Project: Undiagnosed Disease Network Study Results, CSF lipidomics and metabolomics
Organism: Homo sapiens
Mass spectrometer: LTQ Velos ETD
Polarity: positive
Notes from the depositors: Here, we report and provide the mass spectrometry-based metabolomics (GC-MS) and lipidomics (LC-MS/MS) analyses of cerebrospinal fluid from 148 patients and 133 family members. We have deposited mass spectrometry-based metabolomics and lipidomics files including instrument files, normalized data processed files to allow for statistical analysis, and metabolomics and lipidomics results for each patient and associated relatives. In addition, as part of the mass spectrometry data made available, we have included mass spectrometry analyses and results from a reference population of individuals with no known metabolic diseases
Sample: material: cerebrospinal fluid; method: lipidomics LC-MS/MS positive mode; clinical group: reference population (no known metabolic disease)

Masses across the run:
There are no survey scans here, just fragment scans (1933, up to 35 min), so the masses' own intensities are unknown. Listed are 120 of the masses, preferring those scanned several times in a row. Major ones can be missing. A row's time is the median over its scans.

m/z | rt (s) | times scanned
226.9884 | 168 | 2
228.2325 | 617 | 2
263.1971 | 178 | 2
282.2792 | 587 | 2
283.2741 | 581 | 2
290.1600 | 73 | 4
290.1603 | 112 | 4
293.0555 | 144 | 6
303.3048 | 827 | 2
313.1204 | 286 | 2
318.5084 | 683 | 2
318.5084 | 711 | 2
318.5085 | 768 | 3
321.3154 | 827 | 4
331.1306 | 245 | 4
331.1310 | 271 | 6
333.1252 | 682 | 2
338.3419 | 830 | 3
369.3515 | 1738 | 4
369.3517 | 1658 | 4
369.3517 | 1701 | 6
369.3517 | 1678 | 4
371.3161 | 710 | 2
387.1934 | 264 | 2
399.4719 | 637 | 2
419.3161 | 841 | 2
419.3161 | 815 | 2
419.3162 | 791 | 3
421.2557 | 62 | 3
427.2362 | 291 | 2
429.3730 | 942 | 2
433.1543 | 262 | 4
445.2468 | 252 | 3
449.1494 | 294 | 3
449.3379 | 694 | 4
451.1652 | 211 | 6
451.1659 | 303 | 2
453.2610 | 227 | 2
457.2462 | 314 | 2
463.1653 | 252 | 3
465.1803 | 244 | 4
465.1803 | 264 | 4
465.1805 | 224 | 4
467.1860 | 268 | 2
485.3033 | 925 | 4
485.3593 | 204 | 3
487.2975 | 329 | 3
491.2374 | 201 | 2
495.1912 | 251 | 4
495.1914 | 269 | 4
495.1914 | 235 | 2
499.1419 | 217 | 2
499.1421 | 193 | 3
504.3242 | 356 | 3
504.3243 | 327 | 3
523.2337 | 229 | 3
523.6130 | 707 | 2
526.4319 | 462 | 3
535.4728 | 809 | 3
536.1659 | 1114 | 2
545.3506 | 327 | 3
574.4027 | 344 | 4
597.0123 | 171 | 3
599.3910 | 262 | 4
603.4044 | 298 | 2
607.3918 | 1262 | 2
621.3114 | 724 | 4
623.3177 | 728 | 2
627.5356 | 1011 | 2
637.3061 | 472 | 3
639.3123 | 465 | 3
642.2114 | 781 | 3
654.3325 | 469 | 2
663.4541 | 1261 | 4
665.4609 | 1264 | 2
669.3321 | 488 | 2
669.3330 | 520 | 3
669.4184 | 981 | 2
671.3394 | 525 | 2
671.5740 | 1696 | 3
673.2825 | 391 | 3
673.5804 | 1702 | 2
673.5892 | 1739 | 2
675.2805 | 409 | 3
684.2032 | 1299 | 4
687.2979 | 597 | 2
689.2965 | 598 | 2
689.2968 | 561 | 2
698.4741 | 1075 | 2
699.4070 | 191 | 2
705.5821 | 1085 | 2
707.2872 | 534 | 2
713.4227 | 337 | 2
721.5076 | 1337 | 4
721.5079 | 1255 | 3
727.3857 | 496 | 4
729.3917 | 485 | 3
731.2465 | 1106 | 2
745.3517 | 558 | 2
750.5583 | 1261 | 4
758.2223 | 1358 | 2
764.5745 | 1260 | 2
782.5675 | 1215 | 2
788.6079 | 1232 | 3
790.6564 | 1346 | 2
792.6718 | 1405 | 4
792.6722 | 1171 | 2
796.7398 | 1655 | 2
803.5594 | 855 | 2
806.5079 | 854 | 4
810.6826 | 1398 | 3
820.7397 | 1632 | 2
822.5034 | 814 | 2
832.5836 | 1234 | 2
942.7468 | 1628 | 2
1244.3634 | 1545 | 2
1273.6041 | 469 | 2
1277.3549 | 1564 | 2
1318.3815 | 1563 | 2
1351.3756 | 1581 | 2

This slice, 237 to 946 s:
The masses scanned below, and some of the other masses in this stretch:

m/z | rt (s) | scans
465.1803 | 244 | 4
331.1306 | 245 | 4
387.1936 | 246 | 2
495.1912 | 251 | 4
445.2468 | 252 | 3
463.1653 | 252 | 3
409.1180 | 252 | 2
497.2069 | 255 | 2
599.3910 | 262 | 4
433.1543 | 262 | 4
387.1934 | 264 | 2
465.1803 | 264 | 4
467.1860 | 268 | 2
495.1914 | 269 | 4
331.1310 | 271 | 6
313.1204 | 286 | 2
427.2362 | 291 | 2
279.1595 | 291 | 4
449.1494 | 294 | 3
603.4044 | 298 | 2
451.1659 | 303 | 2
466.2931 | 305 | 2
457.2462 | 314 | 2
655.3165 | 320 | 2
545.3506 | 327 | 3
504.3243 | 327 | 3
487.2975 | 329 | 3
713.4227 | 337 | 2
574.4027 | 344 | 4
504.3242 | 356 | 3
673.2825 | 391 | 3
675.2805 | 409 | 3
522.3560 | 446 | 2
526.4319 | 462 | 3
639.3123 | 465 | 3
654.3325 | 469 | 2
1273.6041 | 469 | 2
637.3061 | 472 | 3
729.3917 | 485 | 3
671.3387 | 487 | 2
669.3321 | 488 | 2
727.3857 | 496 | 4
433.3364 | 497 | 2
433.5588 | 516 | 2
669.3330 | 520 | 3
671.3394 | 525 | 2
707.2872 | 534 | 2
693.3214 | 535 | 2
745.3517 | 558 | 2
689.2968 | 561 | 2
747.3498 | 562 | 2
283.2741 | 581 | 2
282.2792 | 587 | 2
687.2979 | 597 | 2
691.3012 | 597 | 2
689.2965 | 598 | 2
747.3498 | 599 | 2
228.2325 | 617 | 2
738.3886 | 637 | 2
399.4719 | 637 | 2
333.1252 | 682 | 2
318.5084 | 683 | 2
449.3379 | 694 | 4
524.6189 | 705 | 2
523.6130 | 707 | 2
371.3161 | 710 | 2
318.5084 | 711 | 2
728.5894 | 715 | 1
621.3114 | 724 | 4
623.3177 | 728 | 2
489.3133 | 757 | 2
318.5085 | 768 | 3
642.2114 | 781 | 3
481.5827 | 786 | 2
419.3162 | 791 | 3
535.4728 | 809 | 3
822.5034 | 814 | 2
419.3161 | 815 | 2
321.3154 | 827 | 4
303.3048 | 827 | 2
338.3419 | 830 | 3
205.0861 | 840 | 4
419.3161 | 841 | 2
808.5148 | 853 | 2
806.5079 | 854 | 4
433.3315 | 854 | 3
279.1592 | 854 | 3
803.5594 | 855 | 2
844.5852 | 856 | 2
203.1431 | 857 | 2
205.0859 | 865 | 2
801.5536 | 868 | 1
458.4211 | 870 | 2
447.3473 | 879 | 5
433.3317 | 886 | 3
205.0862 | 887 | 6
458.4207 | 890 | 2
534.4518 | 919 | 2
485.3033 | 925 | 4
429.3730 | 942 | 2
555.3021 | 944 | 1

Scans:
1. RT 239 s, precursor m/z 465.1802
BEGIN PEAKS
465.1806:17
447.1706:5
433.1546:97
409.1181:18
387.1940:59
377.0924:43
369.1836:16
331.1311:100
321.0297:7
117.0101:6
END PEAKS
Mass differences fit CH4O to 433.1546, C4H8 to 409.1181. Formula candidates: C20H35O8P2+, score 0.61. Top candidate: [M+H]+ of C20H34O8P2. Assuming C20H35O8P2+: peaks explained: 447.1706 C20H33O7P2+, 433.1546 C19H31O7P2+, 409.1181 C16H27O8P2+, 377.0924 C15H23O7P2+, 369.1836 C19H30O5P+, 321.0297 C11H15O7P2+. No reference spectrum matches.

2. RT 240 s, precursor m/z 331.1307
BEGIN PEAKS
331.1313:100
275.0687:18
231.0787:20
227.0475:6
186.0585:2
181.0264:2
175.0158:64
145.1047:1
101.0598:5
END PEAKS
Ion formula probably C15H24O6P+.
Peak assignments: m/z 101.0598 C5H9O2+ | m/z 175.0158 C6H8O4P+ loss of C9H16O2 | m/z 227.0475 C10H12O4P+ loss of C5H12O2 | m/z 231.0787 C10H16O4P+ loss of C5H8O2 | m/z 275.0687 C11H16O6P+ loss of C4H8 | m/z 331.1313 C15H24O6P+ precursor
Chance of each structure for C15H23O6P [M+H]+: CCCCOP(=O)(OCC1(CO)COC1)Oc1ccccc1 (in silico), p=15% | something else, p=85%

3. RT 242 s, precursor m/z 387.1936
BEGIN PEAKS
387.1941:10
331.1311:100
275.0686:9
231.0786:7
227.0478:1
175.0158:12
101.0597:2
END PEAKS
Mass differences fit C4H8 to 331.1311. Formula candidates: C19H32O6P+, score 0.53; C24H28NaO3+, score 0.08. Top candidate: [M+H]+ of C19H31O6P. Assuming C19H32O6P+: fragments: 331.1311 C15H24O6P+, 275.0686 C11H16O6P+, 231.0786 C10H16O4P+, 175.0158 C6H8O4P+. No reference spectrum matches.

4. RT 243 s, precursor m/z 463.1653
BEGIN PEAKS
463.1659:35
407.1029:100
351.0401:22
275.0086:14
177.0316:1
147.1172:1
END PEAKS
Mass differences fit C4H8 to 407.1029. Formula candidates: C29H23N2O4+, score 0.27; C21H27N4O6S+, score 0.11. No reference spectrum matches.

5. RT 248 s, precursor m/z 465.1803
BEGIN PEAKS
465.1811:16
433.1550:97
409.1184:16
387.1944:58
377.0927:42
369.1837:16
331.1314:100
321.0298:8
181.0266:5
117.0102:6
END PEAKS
Mass differences fit CH4O to 433.1550, C4H8 to 409.1184. Formula candidates: C20H35O8P2+, score 0.60. Top candidate: [M+H]+ of C20H34O8P2. Assuming C20H35O8P2+: assigned ions: 433.1550 C19H31O7P2+, 409.1184 C16H27O8P2+, 377.0927 C15H23O7P2+, 369.1837 C19H30O5P+, 321.0298 C11H15O7P2+, 181.0266 C5H10O5P+. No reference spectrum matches.

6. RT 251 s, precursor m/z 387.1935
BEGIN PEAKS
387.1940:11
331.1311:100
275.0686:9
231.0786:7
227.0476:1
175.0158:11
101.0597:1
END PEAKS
Mass differences fit C4H8 to 331.1311. Formula candidates: C19H32O6P+, score 0.56; C24H28NaO3+, score 0.08. Top candidate: [M+H]+ of C19H31O6P. Assuming C19H32O6P+: fragments: 331.1311 C15H24O6P+, 275.0686 C11H16O6P+, 231.0786 C10H16O4P+, 175.0158 C6H8O4P+. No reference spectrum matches.

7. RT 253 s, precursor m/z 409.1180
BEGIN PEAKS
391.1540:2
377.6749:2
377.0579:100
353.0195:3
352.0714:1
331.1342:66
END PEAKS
Likely metal adduct ion. This scan alone may not settle the call.

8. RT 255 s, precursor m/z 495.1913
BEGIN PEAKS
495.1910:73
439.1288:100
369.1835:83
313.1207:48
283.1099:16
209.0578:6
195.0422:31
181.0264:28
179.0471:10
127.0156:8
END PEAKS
Mass differences fit C4H8 to 439.1288. Formula candidates: C21H37O9P2+, score 0.78. Top candidate: [M+H]+ of C21H36O9P2. Assuming C21H37O9P2+: fragments: 439.1288 C17H29O9P2+, 369.1835 C19H30O5P+, 313.1207 C15H22O5P+, 283.1099 C14H20O4P+, 209.0578 C7H14O5P+, 195.0422 C6H12O5P+, 181.0264 C5H10O5P+, 179.0471 C6H12O4P+, 127.0156 C2H8O4P+. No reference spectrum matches.

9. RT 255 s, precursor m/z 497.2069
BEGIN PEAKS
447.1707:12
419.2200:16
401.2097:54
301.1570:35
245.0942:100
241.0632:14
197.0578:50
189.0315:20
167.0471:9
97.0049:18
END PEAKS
Ion formula probably C21H39O9P2+.
Peak assignments: m/z 97.0049 CH6O3P+ | m/z 167.0471 C5H12O4P+ | m/z 189.0315 C7H10O4P+ | m/z 197.0578 C6H14O5P+ | m/z 241.0632 C11H14O4P+ | m/z 245.0942 C11H18O4P+ | m/z 301.1570 C15H26O4P+ loss of C6H13O5P | m/z 401.2097 C20H34O6P+ loss of CH5O3P | m/z 447.1707 C20H33O7P2+

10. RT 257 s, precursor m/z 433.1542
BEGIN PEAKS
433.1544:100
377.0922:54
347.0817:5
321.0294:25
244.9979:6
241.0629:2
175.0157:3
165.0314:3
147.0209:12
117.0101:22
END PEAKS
Ion formula probably C19H31O7P2+.
Peak assignments: m/z 147.0209 C5H8O3P+ | m/z 165.0314 C5H10O4P+ | m/z 175.0157 C6H8O4P+ | m/z 244.9979 C5H11O7P2+ loss of C14H20 | m/z 321.0294 C11H15O7P2+ loss of C8H16 | m/z 347.0817 C14H21O6P2+ loss of C5H10O | m/z 377.0922 C15H23O7P2+ loss of C4H8 | m/z 433.1544 C19H31O7P2+ precursor
Chance of each structure for C19H30O7P2 [M+H]+: CC(C)(C)c1ccc(OP2(=O)OCC3(COP(=O)(O)C3)CO2)c(C(C)(C)C)c1 (in silico), p=16% | something else, p=84%

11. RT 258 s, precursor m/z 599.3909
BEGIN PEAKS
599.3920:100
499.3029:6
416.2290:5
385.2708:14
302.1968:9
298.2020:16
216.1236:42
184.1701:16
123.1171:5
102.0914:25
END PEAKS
Ion formula probably C31H55N2O9+.
Peak assignments: m/z 102.0914 C5H12NO+ | m/z 123.1171 C9H15+ | m/z 184.1701 C11H22NO+ | m/z 216.1236 C10H18NO4+ | m/z 298.2020 C16H28NO4+ | m/z 302.1968 C15H28NO5+ | m/z 385.2708 C20H37N2O5+ | m/z 416.2290 C20H34NO8+ loss of C11H21NO | m/z 499.3029 C25H43N2O8+ loss of C6H12O | m/z 599.3920 C31H55N2O9+ precursor

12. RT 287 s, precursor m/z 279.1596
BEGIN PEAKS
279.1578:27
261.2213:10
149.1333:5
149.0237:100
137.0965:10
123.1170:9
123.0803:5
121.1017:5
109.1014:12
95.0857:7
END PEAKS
Likely formula C16H22O4 ([M+H]+, ion C16H23O4+). Likely class: Benzene and substituted derivatives.
Peak assignments: m/z 95.0857 C7H11+ loss of C9H12O4 | m/z 109.1014 C8H13+ loss of C8H10O4 | m/z 121.1017 C9H13+ loss of C7H10O4 | m/z 123.0803 C8H11O+ loss of C8H12O3 | m/z 123.1170 C9H15+ loss of C7H8O4 | m/z 137.0965 C9H13O+ loss of C7H10O3 | m/z 149.0237 C8H5O3+ loss of C8H18O | m/z 149.1333 C11H17+ loss of C5H6O4 | m/z 279.1578 C16H23O4+ precursor

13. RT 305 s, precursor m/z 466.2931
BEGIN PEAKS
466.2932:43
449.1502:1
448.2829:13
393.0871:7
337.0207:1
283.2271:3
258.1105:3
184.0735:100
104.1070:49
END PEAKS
lysophosphatidylcholine; LPC 14:1; C22H44NO7P; [M+H]+.
Peak assignments: m/z 104.1070 C5H14NO+ | m/z 184.0735 C5H15NO4P+ | m/z 448.2829 C22H43NO6P+ loss of H2O | m/z 466.2932 C22H45NO7P+ precursor

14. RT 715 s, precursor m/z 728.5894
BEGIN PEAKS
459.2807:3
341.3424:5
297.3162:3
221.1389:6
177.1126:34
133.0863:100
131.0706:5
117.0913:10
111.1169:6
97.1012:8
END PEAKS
Tentatively CCCCCCCCCCCCCCCCCCOCCOCCOCCOCCOCCOCCOCCOCCOCCOCCO or a related isomer (C38H78O11, [M+NH4]+).
Peak assignments: m/z 97.1012 C7H13+ | m/z 111.1169 C8H15+ | m/z 117.0913 C6H13O2+ | m/z 131.0706 C6H11O3+ | m/z 341.3424 C22H45O2+

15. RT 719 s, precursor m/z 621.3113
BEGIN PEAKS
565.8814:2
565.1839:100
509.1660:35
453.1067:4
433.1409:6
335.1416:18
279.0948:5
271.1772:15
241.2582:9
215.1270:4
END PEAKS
Composition C33H51O7P2+; not identified further. This scan alone may not settle the call. Some main peaks are unassigned, so the spectrum may be mixed.

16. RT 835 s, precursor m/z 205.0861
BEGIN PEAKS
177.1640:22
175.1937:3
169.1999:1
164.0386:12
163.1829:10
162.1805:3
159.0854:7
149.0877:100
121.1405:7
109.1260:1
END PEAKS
Composition C12H13O3+; not identified further. This scan alone may not settle the call. Some main peaks are unassigned, so the spectrum may be mixed.

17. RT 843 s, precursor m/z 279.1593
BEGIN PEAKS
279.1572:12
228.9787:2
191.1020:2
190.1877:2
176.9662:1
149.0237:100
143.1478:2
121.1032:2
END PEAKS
Tentatively Dibutyl phthalate, CCCCOC(=O)c1ccccc1C(=O)OCCCC or a related isomer (C16H22O4, [M+H]+).
Peak assignments: m/z 149.0237 C8H5O3+ loss of C8H18O | m/z 279.1572 C16H23O4+ precursor

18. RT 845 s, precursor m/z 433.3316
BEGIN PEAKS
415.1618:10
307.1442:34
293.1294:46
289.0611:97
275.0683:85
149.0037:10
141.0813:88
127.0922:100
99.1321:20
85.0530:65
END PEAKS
Ion formula probably C27H45O4+. This scan alone may not settle the call. Some main peaks are unassigned, so the spectrum may be mixed.

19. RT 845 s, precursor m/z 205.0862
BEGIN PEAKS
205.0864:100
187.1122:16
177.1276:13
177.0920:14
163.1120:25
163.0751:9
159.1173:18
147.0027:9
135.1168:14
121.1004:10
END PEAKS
Composition C12H13O3+; not identified further. This scan alone may not settle the call.

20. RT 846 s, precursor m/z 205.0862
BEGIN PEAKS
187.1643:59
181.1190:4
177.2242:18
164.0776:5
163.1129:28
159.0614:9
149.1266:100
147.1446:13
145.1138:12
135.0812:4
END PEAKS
Composition C12H13O3+; not identified further. This scan alone may not settle the call. Some main peaks are unassigned, so the spectrum may be mixed.

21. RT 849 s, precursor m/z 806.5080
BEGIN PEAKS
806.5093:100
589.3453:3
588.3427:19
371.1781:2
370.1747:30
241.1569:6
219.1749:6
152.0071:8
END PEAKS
Tentatively CC(C)Cc1cc(Cn2c(=O)n(Cc3cc(CC(C)C)c(O)c(C(C)(C)C)c3)c(=O)n(Cc3cc(CC(C)C)c(O)c(C(C)(C)C)c3)c2=O)cc(C(C)(C)C)c1O or a related isomer (C48H69N3O6, [M+Na]+).
Peak assignments: m/z 152.0071 C3H3N3NaO3+ | m/z 219.1749 C15H23O+ | m/z 241.1569 C15H22NaO+ | m/z 370.1747 C18H25N3NaO4+ | m/z 806.5093 C48H69N3NaO6+ precursor

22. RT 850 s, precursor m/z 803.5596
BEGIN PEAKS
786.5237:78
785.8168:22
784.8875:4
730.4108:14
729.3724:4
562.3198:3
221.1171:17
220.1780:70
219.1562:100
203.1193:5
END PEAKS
Ion formula probably C48H73N4O6+. The selected precursor is its M+2 isotope peak.

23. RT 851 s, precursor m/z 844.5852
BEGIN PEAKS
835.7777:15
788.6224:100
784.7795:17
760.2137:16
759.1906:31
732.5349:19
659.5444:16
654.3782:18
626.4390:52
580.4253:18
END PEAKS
Ion formula probably C49H83NO8P+.

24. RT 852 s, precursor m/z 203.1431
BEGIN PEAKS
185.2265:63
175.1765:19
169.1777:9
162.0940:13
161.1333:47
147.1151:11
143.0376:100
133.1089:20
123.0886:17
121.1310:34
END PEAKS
Mass differences fit C2H2O to 161.1333. Low-mass fragments fit 161.1333 C12H17+. No confident formula. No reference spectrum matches.

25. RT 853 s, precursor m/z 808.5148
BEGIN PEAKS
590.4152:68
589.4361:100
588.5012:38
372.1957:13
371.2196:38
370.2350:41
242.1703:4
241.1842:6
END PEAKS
Ion formula probably C48H69N3NaO6+. The selected precursor is its M+2 isotope peak.

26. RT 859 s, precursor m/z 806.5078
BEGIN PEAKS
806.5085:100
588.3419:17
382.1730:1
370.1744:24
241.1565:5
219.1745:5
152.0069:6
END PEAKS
Tentatively CC(C)Cc1cc(Cn2c(=O)n(Cc3cc(CC(C)C)c(O)c(C(C)(C)C)c3)c(=O)n(Cc3cc(CC(C)C)c(O)c(C(C)(C)C)c3)c2=O)cc(C(C)(C)C)c1O or a related isomer (C48H69N3O6, [M+Na]+).
Peak assignments: m/z 152.0069 C3H3N3NaO3+ | m/z 219.1745 C15H23O+ | m/z 241.1565 C15H22NaO+ | m/z 370.1744 C18H25N3NaO4+ | m/z 806.5085 C48H69N3NaO6+ precursor

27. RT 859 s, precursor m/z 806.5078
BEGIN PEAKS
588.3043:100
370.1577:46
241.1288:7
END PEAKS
Likely formula C48H69N3O6 ([M+Na]+, ion C48H69N3NaO6+). This scan alone may not settle the call.
Peak assignments: m/z 588.3043 C32H43N3NaO6+

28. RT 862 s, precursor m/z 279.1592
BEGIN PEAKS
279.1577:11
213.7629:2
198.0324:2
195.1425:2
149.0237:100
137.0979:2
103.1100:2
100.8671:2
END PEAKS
Tentatively Dibutyl phthalate, CCCCOC(=O)c1ccccc1C(=O)OCCCC or a related isomer (C16H22O4, [M+H]+). Likely class: Benzene and substituted derivatives.
Peak assignments: m/z 149.0237 C8H5O3+ loss of C8H18O | m/z 279.1577 C16H23O4+ precursor

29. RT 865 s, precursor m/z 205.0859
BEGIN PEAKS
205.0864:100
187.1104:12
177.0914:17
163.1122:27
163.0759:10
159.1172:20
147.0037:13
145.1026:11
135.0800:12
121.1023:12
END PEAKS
Ion formula probably C12H13O3+. This scan alone may not settle the call.

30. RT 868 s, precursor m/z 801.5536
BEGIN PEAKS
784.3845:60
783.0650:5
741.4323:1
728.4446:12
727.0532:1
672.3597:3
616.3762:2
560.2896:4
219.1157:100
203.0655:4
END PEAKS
Ion formula probably C48H73N4O6+. This ion alone may not settle the call.

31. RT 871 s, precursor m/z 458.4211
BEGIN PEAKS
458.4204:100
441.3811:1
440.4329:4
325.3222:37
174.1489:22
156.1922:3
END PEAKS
Ion formula probably C27H56NO4+.

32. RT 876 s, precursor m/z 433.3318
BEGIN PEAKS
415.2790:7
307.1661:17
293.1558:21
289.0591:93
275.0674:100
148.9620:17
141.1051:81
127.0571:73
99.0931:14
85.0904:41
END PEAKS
Ion formula probably C27H45O4+. This scan alone may not settle the call. Some main peaks are unassigned, so the spectrum may be mixed.

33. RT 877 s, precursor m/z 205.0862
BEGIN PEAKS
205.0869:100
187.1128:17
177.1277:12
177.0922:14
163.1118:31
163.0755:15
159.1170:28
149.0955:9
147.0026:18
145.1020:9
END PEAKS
Ion formula probably C12H13O3+. This scan alone may not settle the call.

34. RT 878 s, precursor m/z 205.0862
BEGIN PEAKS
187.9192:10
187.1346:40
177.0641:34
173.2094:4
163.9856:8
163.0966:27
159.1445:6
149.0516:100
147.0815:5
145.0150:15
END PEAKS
Ion formula probably C12H13O3+. This scan alone may not settle the call. Some main peaks are unassigned, so the spectrum may be mixed.

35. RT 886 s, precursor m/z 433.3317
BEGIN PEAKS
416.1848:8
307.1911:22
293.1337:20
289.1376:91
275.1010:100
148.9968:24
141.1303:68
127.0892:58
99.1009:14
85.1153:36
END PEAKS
Ion formula probably C27H45O4+. This scan alone may not settle the call. Some main peaks are unassigned, so the spectrum may be mixed.

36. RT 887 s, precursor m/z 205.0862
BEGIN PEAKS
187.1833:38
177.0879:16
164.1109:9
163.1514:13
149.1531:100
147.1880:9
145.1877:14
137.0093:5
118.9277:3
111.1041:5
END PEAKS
Ion formula probably C12H13O3+. This scan alone may not settle the call. Some main peaks are unassigned, so the spectrum may be mixed.

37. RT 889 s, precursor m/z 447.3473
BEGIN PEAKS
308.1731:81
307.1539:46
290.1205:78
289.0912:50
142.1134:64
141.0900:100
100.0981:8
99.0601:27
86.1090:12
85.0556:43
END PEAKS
Ion formula probably C28H47O4+. This scan alone may not settle the call. Some main peaks are unassigned, so the spectrum may be mixed.

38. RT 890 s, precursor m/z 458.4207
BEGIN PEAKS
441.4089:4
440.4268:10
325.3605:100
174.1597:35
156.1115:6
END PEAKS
Composition C27H56NO4+; not identified further. This scan alone may not settle the call.

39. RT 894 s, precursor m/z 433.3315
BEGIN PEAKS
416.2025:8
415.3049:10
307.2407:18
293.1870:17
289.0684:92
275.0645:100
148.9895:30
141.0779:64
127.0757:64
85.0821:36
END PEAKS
Ion formula probably C27H45O4+. This scan alone may not settle the call. Some main peaks are unassigned, so the spectrum may be mixed.

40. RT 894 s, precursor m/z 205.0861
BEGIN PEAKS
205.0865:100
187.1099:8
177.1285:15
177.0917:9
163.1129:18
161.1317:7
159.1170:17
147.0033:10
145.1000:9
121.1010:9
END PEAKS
Ion formula probably C12H13O3+. This scan alone may not settle the call.

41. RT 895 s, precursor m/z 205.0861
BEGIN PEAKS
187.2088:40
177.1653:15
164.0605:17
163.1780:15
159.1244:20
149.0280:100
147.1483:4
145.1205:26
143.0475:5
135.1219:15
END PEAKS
Composition C12H13O3+; not identified further. This scan alone may not settle the call. Some main peaks are unassigned, so the spectrum may be mixed.

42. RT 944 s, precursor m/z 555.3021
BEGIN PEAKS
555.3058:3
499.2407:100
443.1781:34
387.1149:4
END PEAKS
Likely formula C36H43O3P ([M+H]+, ion C36H44O3P+). Likely class: Benzene and substituted derivatives.
Peak assignments: m/z 387.1149 C24H20O3P+ loss of C12H24 | m/z 443.1781 C28H28O3P+ loss of C8H16 | m/z 499.2407 C32H36O3P+ loss of C4H8 | m/z 555.3058 C36H44O3P+ precursor

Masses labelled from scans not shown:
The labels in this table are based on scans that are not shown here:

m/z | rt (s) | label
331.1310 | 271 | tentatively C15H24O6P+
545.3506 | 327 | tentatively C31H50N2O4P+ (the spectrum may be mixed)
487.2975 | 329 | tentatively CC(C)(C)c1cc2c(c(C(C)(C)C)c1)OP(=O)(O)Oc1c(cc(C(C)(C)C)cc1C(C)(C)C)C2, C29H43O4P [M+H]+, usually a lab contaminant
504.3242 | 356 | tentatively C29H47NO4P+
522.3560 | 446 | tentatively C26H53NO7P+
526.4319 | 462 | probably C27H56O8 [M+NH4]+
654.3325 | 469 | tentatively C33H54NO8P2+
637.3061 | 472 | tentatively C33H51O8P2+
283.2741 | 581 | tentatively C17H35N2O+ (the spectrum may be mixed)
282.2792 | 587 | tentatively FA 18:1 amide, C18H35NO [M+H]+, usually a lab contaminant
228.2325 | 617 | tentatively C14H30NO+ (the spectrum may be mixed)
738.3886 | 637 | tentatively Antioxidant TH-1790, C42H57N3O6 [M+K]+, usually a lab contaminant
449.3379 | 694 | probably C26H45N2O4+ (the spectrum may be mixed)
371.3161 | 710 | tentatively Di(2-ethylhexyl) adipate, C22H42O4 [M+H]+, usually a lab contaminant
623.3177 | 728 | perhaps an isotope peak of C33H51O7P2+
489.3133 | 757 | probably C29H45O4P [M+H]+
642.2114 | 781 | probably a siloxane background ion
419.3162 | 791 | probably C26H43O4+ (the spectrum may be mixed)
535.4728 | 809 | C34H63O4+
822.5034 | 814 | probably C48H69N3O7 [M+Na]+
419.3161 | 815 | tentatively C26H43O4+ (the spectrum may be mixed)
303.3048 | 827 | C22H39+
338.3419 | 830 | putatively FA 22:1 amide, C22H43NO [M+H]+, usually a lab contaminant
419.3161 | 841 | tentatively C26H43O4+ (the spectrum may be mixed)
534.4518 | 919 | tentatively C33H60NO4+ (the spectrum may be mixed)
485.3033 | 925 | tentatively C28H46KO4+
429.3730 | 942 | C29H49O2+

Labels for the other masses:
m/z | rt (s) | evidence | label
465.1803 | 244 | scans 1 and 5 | no label
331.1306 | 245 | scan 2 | tentatively C15H24O6P+
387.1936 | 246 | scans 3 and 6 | no label
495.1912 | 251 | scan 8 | no label
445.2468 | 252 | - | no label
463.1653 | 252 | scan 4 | no label
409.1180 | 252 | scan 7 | probably a metal adduct ion
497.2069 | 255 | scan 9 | tentatively C21H39O9P2+
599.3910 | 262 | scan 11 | tentatively C31H55N2O9+
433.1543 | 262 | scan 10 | tentatively C19H31O7P2+
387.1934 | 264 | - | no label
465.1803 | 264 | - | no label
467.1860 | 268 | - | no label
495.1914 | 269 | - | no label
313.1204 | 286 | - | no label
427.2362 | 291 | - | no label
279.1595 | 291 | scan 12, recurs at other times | probably C16H22O4 [M+H]+ (perhaps background, or a peak's tail)
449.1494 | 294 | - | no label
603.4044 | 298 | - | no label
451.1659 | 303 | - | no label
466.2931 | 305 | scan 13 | LPC 14:1, C22H44NO7P [M+H]+
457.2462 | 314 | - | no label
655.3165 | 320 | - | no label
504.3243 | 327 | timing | probably [M+NH4]+ of the molecule that gives 487.2975 (C29H43O4P), usually a lab contaminant
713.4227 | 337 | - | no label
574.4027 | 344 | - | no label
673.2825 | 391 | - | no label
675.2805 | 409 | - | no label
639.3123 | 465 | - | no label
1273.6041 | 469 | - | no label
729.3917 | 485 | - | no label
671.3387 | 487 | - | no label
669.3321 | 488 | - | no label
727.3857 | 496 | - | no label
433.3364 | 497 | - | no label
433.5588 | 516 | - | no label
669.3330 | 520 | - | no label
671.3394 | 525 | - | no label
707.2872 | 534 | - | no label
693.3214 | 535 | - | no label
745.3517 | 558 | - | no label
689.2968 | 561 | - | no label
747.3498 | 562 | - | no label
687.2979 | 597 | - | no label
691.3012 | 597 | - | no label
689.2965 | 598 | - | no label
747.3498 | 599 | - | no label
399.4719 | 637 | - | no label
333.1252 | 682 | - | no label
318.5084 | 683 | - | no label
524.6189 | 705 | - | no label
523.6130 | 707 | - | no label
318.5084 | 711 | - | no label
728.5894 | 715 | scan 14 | tentatively CCCCCCCCCCCCCCCCCCOCCOCCOCCOCCOCCOCCOCCOCCOCCOCCO or an isomer, C38H78O11 [M+NH4]+, usually a lab contaminant
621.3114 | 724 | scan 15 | probably C33H51O7P2+ (the spectrum may be mixed)
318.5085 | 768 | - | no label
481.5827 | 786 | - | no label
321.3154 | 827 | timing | probably [M+H-NH3]+ of the molecule that gives 338.3419 (putatively FA 22:1 amide), usually a lab contaminant
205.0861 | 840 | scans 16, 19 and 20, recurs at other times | probably C12H13O3+ (the spectrum may be mixed) (perhaps background, or a peak's tail)
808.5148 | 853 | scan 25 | perhaps an isotope peak of C48H69N3NaO6+
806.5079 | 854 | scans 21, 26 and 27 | tentatively CC(C)Cc1cc(Cn2c(=O)n(Cc3cc(CC(C)C)c(O)c(C(C)(C)C)c3)c(=O)n(Cc3cc(CC(C)C)c(O)c(C(C)(C)C)c3)c2=O)cc(C(C)(C)C)c1O or an isomer, C48H69N3O6 [M+Na]+, usually a lab contaminant
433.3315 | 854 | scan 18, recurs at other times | tentatively C27H45O4+ (the spectrum may be mixed) (perhaps background, or a peak's tail)
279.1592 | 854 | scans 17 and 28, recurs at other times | tentatively Dibutyl phthalate or an isomer, C16H22O4 [M+H]+, usually a lab contaminant (perhaps background, or a peak's tail)
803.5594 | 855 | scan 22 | perhaps an isotope peak of C48H73N4O6+
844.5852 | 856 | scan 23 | tentatively C49H83NO8P+
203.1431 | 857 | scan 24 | no label
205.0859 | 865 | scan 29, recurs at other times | tentatively C12H13O3+ (perhaps background, or a peak's tail)
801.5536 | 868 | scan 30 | tentatively C48H73N4O6+
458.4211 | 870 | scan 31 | tentatively C27H56NO4+
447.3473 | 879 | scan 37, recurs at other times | tentatively C28H47O4+ (the spectrum may be mixed) (perhaps background, or a peak's tail)
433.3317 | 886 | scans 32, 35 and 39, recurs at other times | tentatively C27H45O4+ (the spectrum may be mixed) (perhaps background, or a peak's tail)
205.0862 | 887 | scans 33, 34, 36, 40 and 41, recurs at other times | tentatively C12H13O3+ (perhaps background, or a peak's tail)
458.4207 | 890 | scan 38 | probably C27H56NO4+
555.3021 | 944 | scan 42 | probably C36H43O3P [M+H]+

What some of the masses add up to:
- At 329 s, 2 masses probably come from one molecule, tentatively CC(C)(C)c1cc2c(c(C(C)(C)C)c1)OP(=O)(O)Oc1c(cc(C(C)(C)C)cc1C(C)(C)C)C2 (C29H43O4P), usually a lab contaminant: 487.2975 [M+H]+ and 504.3243 [M+NH4]+.
- At 830 s, 2 masses probably come from one molecule, putatively FA 22:1 amide (C22H43NO), usually a lab contaminant: 338.3419 [M+H]+ and 321.3154 [M+H-NH3]+.